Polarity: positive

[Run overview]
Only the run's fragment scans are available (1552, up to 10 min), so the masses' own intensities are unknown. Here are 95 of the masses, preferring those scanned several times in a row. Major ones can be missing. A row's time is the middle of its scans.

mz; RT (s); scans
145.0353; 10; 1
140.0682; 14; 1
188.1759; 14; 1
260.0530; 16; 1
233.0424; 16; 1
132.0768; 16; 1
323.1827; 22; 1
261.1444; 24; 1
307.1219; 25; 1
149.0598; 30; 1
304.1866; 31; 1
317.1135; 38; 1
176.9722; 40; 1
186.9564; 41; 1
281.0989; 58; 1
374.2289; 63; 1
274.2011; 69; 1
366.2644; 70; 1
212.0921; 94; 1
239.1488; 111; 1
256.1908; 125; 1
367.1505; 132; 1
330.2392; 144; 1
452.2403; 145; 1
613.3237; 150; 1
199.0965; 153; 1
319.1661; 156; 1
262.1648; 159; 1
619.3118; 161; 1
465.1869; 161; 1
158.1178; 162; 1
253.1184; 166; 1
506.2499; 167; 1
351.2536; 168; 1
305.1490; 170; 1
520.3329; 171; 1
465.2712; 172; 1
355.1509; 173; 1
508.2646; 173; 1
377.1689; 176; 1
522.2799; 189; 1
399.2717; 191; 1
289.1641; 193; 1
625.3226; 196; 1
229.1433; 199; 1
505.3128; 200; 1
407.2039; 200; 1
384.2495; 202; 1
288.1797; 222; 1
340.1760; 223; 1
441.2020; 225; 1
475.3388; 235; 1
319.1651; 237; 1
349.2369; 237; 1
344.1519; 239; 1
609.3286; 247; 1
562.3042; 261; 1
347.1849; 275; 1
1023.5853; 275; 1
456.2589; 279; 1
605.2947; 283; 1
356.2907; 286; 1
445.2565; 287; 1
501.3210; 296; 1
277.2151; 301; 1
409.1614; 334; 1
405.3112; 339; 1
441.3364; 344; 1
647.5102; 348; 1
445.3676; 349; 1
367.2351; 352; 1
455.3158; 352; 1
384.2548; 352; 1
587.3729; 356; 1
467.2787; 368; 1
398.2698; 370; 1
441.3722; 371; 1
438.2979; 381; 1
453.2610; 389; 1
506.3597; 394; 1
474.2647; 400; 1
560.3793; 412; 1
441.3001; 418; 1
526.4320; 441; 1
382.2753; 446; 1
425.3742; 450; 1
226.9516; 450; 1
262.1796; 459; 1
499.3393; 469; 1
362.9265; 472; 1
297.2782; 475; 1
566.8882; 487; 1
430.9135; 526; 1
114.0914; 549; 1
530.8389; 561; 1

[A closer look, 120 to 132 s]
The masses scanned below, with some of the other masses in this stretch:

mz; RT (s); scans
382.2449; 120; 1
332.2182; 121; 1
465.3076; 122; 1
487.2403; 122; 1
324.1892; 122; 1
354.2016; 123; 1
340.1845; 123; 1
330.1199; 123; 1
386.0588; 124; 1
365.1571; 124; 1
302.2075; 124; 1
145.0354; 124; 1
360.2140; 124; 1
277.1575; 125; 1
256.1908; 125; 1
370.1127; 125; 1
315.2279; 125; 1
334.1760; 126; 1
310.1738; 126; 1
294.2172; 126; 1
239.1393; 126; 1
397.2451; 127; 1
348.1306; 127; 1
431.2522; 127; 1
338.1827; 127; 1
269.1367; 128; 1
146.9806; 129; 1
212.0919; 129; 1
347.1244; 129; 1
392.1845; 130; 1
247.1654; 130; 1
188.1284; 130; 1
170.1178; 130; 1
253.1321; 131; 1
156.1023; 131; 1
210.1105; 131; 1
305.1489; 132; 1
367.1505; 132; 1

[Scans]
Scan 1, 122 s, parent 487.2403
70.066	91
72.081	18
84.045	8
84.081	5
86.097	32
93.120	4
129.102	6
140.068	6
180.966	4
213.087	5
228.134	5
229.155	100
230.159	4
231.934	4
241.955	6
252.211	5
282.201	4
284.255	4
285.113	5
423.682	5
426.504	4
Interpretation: Ion C21H35N4O9+, likely [M+H]+ of C21H34N4O9; structure open. Class: Polypeptides.
Ranked candidates for C21H34N4O9 [M+H]+:
  CCC(C)C(NC(=O)C1CCCN1C(=O)C(CCC(=O)O)NC(=O)C(N)CCC(=O)O)C(=O)O (in silico) 0.06
  CC(C)CC(NC(=O)C1CCCN1C(=O)C(CCC(=O)O)NC(=O)C(N)CCC(=O)O)C(=O)O (in silico) 0.05
  not listed 0.89
Peak assignments:
  229.155 C11H21N2O3+
  228.134 C10H18N3O3+
  213.087 C9H13N2O4+
  129.102 C6H13N2O+
  86.097 C5H12N+
  84.081 C5H10N+
  84.045 C4H6NO+
  72.081 C4H10N+
  70.066 C4H8N+

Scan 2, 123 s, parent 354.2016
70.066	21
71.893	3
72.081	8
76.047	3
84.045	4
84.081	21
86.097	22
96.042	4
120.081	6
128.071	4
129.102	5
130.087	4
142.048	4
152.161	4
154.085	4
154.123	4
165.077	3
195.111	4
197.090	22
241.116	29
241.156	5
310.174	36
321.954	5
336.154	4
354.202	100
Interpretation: Ion C15H29N3NaO5+, likely [M+Na]+ of C15H29N3O5; structure open.
Peak assignments:
  354.202 precursor
  310.174 C13H25N3NaO4+
  241.156 C12H21N2O3+
  241.116 C9H18N2NaO4+
  197.090 C7H14N2NaO3+
  195.111 C8H16N2NaO2+
  154.123 C9H16NO+
  154.085 C6H13NNaO2+
  142.048 C4H9NNaO3+
  130.087 C6H12NO2+
  129.102 C6H13N2O+
  128.071 C6H10NO2+
  120.081 C8H10N+
  96.042 C3H7NNaO+
  86.097 C5H12N+
  84.081 C5H10N+
  84.045 C4H6NO+
  72.081 C4H10N+
  70.066 C4H8N+

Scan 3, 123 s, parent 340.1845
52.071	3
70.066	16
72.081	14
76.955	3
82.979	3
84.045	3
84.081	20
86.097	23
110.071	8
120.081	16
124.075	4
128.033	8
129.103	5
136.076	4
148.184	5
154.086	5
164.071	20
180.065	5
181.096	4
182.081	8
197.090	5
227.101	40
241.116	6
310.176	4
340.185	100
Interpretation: Ion C14H27N3NaO5+, likely [M+Na]+ of C14H27N3O5; structure open.
Peak assignments:
  340.185 precursor
  241.116 C9H18N2NaO4+
  227.101 C8H16N2NaO4+
  197.090 C7H14N2NaO3+
  182.081 C9H12NO3+
  181.096 C9H13N2O2+
  180.065 C9H10NO3+
  164.071 C9H10NO2+
  154.086 C8H12NO2+
  136.076 C8H10NO+
  129.103 C6H13N2O+
  128.033 C3H7NNaO3+
  124.075 C7H10NO+
  120.081 C8H10N+
  110.071 C5H8N3+
  86.097 C5H12N+
  84.081 C5H10N+
  84.045 C4H6NO+
  72.081 C4H10N+
  70.066 C4H8N+

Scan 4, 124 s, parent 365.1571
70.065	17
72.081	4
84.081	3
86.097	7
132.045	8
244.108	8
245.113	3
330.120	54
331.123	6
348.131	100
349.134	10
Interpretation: The ion is C15H21N6O5+.
Peak assignments:
  348.131 C15H18N5O5+
  330.120 C15H16N5O4+
  244.108 C13H14N3O2+
  132.045 C8H6NO+
  86.097 C5H12N+
  70.065 C4H8N+

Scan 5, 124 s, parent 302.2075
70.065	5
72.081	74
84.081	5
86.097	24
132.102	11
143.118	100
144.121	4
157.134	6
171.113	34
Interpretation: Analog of H-Leu-Ile-OH (CCC(C)C(NC(=O)C(N)CC(C)C)C(=O)O); mass difference +57.0215, +C2H3NO. Formula C14H27N3O4, [M+H]+. The scaffold is a hypothesis.
Peak assignments:
  143.118 C7H15N2O+
  132.102 C6H14NO2+
  86.097 C5H12N+
  84.081 C5H10N+
  72.081 C4H10N+
  70.065 C4H8N+

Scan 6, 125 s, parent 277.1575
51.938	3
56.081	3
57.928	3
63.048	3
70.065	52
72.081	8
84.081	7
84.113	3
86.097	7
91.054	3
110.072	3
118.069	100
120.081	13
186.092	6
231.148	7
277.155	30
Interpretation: Ion C12H25N2O3S+, likely [M+H]+ of C12H24N2O3S; structure open. Class: Carboxylic acids and derivatives.
Peak assignments:
  277.155 precursor
  120.081 C8H10N+
  118.069 C5H12NS+
  86.097 C5H12N+
  84.081 C5H10N+
  72.081 C4H10N+
  70.065 C4H8N+

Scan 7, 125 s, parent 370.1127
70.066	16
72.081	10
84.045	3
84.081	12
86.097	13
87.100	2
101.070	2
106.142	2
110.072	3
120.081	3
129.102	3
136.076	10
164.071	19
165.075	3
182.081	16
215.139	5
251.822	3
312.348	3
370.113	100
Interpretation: The ion is C15H17N5NaO5+. Another ion of the same compound would help confirm this.
Peak assignments:
  370.113 precursor
  182.081 C9H12NO3+
  164.071 C9H10NO2+
  136.076 C8H10NO+
  129.102 C6H13N2O+
  120.081 C8H10N+
  110.072 C5H8N3+
  101.070 C4H9N2O+
  86.097 C5H12N+
  84.081 C5H10N+
  84.045 C4H6NO+
  72.081 C4H10N+
  70.066 C4H8N+

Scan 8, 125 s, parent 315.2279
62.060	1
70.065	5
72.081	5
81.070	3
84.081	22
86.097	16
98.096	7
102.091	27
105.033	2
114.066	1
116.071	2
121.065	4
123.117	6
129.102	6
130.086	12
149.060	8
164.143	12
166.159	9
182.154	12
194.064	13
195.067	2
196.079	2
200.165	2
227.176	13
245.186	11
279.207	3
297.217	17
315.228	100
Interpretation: Ion formula probably C16H31N2O4+. This spectrum alone may not be enough to confirm it.
Peak assignments:
  315.228 precursor
  297.217 C16H29N2O3+
  279.207 C16H27N2O2+
  245.186 C12H25N2O3+
  227.176 C12H23N2O2+
  200.165 C11H22NO2+
  182.154 C11H20NO+
  166.159 C11H20N+
  164.143 C11H18N+
  149.060 C9H9O2+
  130.086 C6H12NO2+
  129.102 C6H13N2O+
  123.117 C9H15+
  121.065 C8H9O+
  116.071 C5H10NO2+
  105.033 C7H5O+
  102.091 C5H12NO+
  98.096 C6H12N+
  86.097 C5H12N+
  84.081 C5H10N+
  81.070 C6H9+
  72.081 C4H10N+
  70.065 C4H8N+
  62.060 C2H8NO+

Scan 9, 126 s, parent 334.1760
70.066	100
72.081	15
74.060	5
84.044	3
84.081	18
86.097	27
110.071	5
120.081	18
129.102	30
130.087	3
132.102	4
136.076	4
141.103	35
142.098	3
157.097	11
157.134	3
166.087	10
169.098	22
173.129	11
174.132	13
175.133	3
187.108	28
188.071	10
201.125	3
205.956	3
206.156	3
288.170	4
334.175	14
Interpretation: Ion formula probably C17H24N3O4+.
Peak assignments:
  334.175 precursor
  188.071 C11H10NO2+
  187.108 C8H15N2O3+
  173.129 C8H17N2O2+
  169.098 C8H13N2O2+
  166.087 C9H12NO2+
  157.097 C7H13N2O2+
  141.103 C7H13N2O+
  129.102 C6H13N2O+
  120.081 C8H10N+
  110.071 C5H8N3+
  86.097 C5H12N+
  84.081 C5H10N+
  74.060 C3H8NO+
  72.081 C4H10N+
  70.066 C4H8N+

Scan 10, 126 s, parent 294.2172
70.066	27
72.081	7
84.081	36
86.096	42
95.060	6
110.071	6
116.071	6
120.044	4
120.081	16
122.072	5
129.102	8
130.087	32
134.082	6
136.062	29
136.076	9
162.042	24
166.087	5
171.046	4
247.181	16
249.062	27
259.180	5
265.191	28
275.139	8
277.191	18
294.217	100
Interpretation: Ion formula probably C16H28N3O2+. This scan alone may not settle the call.
Peak assignments:
  294.217 precursor
  277.191 C16H25N2O2+
  265.191 C15H25N2O2+
  259.180 C16H23N2O+
  247.181 C15H23N2O+
  166.087 C9H12NO2+
  136.076 C8H10NO+
  130.087 C6H12NO2+
  129.102 C6H13N2O+
  122.072 C6H8N3+
  120.081 C8H10N+
  120.044 C7H6NO+
  116.071 C5H10NO2+
  110.071 C5H8N3+
  95.060 C5H7N2+
  86.096 C5H12N+
  84.081 C5H10N+
  72.081 C4H10N+
  70.066 C4H8N+

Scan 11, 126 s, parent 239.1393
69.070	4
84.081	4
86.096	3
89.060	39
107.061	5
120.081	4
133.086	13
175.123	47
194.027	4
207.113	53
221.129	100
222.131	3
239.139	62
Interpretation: Ion C12H19N2O3+, likely [M+H]+ of C12H18N2O3; structure open. Class: Carboxylic acids and derivatives.
Peak assignments:
  239.139 precursor
  221.129 C12H17N2O2+
  207.113 C11H15N2O2+
  175.123 C11H15N2+
  107.061 C6H7N2+
  84.081 C5H10N+

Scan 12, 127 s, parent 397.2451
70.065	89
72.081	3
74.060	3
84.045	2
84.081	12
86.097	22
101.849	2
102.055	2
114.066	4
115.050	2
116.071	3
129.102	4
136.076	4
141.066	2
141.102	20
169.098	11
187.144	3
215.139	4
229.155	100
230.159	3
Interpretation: Ion C19H33N4O5+, likely [M+H]+ of C19H32N4O5; structure open. Class: Polypeptides.
Ranked candidates for C19H32N4O5 [M+H]+:
  CCC(C)C(NC(=O)C1CCCN1C(=O)C(C)NC(=O)C1CCCN1)C(=O)O (in silico) 0.09
  CC(C)CC(NC(=O)C1CCCN1C(=O)C(C)NC(=O)C1CCCN1)C(=O)O (in silico) 0.03
  not listed 0.88
Peak assignments:
  229.155 C11H21N2O3+
  169.098 C8H13N2O2+
  141.102 C7H13N2O+
  129.102 C6H13N2O+
  114.066 C4H8N3O+
  86.097 C5H12N+
  84.081 C5H10N+
  70.065 C4H8N+

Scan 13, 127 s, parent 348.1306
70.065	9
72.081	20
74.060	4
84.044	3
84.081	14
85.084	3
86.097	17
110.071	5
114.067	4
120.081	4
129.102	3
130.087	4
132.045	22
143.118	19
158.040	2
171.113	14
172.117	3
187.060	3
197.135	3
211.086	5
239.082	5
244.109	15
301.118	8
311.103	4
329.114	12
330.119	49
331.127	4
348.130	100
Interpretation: The ion is C15H18N5O5+. Another ion of the same compound would help confirm this.
Peak assignments:
  348.130 precursor
  330.119 C15H16N5O4+
  329.114 C15H15N5O4+•
  301.118 C14H15N5O3+•
  244.109 C13H14N3O2+
  239.082 C14H11N2O2+
  211.086 C13H11N2O+
  187.060 C8H11O5+
  132.045 C8H6NO+
  130.087 C6H12NO2+
  129.102 C6H13N2O+
  120.081 C8H10N+
  114.067 C4H8N3O+
  110.071 C5H8N3+
  86.097 C5H12N+
  84.081 C5H10N+
  84.044 C4H6NO+
  74.060 C3H8NO+
  72.081 C4H10N+
  70.065 C4H8N+

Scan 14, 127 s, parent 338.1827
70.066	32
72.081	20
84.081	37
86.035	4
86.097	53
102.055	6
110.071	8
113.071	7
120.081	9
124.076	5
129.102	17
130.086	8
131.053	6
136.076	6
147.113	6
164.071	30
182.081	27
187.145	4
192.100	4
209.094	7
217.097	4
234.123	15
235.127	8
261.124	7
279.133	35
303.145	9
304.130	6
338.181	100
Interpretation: Losses from the precursor: H2O + NH3 to 303.145. Low-mass fragments fit 147.113 C6H15N2O2+, 136.076 C8H10NO+, 129.102 C6H13N2O+, 124.076 C7H10NO+, 120.081 C8H10N+, 113.071 C5H9N2O+, 110.071 C5H8N3+, 102.055 C4H8NO2+, 86.097 C5H12N+, 84.081 C5H10N+, 72.081 C4H10N+, 70.066 C4H8N+. Formula candidates: C15H24N5O4+ 0.23.

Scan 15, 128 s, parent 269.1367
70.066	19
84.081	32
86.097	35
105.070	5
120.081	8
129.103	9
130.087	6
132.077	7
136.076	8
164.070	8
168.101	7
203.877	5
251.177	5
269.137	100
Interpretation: Low-mass fragments fit 130.087 C6H12NO2+, 129.103 C6H13N2O+, 120.081 C8H10N+, 105.070 C8H9+, 86.097 C5H12N+, 84.081 C5H10N+, 70.066 C4H8N+.

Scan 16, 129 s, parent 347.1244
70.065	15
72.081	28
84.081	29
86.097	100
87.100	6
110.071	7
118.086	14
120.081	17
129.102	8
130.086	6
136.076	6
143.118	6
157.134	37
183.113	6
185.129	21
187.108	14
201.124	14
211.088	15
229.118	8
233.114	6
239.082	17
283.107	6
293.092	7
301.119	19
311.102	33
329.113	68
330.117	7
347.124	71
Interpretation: Ion formula probably C17H19N2O6+. This scan alone may not settle the call.
Ranked candidates for C17H18N2O6 [M+H]+:
  O=C(O)c1cc2c([nH]c3ccccc32)c(C(O)CC(O)C(O)CO)n1 (in silico) 0.08
  O=C(O)C(O)CC(O)C(O)C(O)c1nccc2c1[nH]c1ccccc12 (in silico) 0.03
  not listed 0.89
Peak assignments:
  347.124 precursor
  329.113 C17H17N2O5+
  311.102 C17H15N2O4+
  301.119 C16H17N2O4+
  293.092 C17H13N2O3+
  283.107 C16H15N2O3+
  239.082 C14H11N2O2+
  183.113 C9H15N2O2+
  136.076 C8H10NO+
  130.086 C6H12NO2+
  129.102 C6H13N2O+
  120.081 C8H10N+
  118.086 C5H12NO2+
  86.097 C5H12N+
  84.081 C5H10N+
  72.081 C4H10N+
  70.065 C4H8N+

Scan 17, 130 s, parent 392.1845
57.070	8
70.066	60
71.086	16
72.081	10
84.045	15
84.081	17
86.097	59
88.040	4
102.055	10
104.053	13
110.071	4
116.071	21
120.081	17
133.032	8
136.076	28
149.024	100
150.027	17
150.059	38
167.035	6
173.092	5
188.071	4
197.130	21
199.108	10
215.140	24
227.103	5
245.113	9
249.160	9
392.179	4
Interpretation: Ion formula probably C16H30N3O6S+.
Peak assignments:
  249.160 C14H21N2O2+
  245.113 C10H17N2O5+
  227.103 C10H15N2O4+
  215.140 C10H19N2O3+
  199.108 C9H15N2O3+
  197.130 C10H17N2O2+
  188.071 C11H10NO2+
  173.092 C7H13N2O3+
  167.035 C8H7O4+
  150.059 C5H12NO2S+
  149.024 C8H5O3+
  136.076 C8H10NO+
  133.032 C5H9O2S+
  120.081 C8H10N+
  116.071 C5H10NO2+
  110.071 C5H8N3+
  104.053 C4H10NS+
  102.055 C4H8NO2+
  88.040 C3H6NO2+
  86.097 C5H12N+
  84.081 C5H10N+
  84.045 C4H6NO+
  72.081 C4H10N+
  71.086 C5H11+
  70.066 C4H8N+
  57.070 C4H9+

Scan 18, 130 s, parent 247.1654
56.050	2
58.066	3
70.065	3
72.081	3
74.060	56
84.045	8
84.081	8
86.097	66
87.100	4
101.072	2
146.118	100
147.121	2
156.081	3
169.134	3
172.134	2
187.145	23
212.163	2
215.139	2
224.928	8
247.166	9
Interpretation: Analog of Thr-Ile (CCC(C)C(NC(=O)C(N)C(C)O)C(=O)O); mass difference +14.0157, +CH2. That gives C11H22N2O4 ([M+H]+). Probably one more CH2 (methylated form or homolog); the site is not known. The formula is firmer than the structure.
Peak assignments:
  247.166 precursor
  215.139 C10H19N2O3+
  187.145 C9H19N2O2+
  169.134 C9H17N2O+
  146.118 C7H16NO2+
  101.072 C4H9N2O+
  86.097 C5H12N+
  84.081 C5H10N+
  84.045 C4H6NO+
  74.060 C3H8NO+
  72.081 C4H10N+
  70.065 C4H8N+
  58.066 C3H8N+
  56.050 C3H6N+

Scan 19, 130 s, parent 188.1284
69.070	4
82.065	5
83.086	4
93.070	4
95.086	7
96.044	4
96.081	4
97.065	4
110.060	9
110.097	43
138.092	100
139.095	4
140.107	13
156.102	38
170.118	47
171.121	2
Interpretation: Level 3: related to the [M+H]+ ion of prima-1, O=C1C2CCN(CC2)C1(CO)CO, with +H2 (+2.0157 Da). Ion C9H18NO3+, neutral C9H17NO3. The link is tentative.
Peak assignments:
  170.118 C9H16NO2+
  156.102 C8H14NO2+
  140.107 C8H14NO+
  138.092 C8H12NO+
  110.097 C7H12N+
  110.060 C6H8NO+
  97.065 C6H9O+
  96.081 C6H10N+
  95.086 C7H11+
  93.070 C7H9+
  83.086 C6H11+
  82.065 C5H8N+
  69.070 C5H9+

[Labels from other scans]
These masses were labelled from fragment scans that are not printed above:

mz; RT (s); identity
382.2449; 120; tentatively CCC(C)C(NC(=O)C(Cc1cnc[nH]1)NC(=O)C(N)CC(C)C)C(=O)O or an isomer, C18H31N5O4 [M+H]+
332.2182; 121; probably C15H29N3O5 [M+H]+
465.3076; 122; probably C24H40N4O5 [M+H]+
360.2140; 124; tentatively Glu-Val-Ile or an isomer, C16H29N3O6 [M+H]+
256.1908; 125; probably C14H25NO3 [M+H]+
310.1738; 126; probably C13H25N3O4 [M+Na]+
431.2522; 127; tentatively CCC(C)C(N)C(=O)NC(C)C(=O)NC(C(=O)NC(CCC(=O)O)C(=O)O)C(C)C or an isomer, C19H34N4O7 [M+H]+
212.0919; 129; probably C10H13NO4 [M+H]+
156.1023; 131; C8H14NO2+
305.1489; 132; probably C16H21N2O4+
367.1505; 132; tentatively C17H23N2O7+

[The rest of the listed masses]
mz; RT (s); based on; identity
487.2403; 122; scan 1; probably C21H34N4O9 [M+H]+
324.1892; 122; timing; probably [M+Na]+ of the molecule that gives 302.2075 (C14H27N3O4)
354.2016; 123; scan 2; probably C15H29N3O5 [M+Na]+
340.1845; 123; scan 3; probably C14H27N3O5 [M+Na]+
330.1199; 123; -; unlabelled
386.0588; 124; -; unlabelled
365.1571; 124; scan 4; C15H21N6O5+
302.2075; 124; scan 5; probably C14H27N3O4 [M+H]+
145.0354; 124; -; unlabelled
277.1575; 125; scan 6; probably C12H24N2O3S [M+H]+
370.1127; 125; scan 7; probably C15H17N5NaO5+
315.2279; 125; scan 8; tentatively C16H31N2O4+
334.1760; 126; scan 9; tentatively C17H24N3O4+
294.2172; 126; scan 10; tentatively C16H28N3O2+
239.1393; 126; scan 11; probably C12H18N2O3 [M+H]+
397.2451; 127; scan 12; probably C19H32N4O5 [M+H]+
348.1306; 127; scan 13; probably C15H18N5O5+
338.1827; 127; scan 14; unlabelled
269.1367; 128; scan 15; unlabelled
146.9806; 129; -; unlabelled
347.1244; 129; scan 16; tentatively C17H19N2O6+
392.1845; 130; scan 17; tentatively C16H30N3O6S+
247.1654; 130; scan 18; probably C11H22N2O4 [M+H]+
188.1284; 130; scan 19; probably C9H17NO3 [M+H]+
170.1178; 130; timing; probably [M+H-H2O]+ of the molecule that gives 188.1284 (C9H17NO3)
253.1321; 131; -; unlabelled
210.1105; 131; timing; probably [M+Na]+ of the molecule that gives 188.1284 (C9H17NO3)

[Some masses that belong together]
- At 124 s, 2 masses probably come from one molecule, C14H27N3O4: 302.2075 [M+H]+ and 324.1892 [M+Na]+.
- At 130 s, 3 masses probably come from one molecule, C9H17NO3: 188.1284 [M+H]+, 210.1105 [M+Na]+ and 170.1178 [M+H-H2O]+.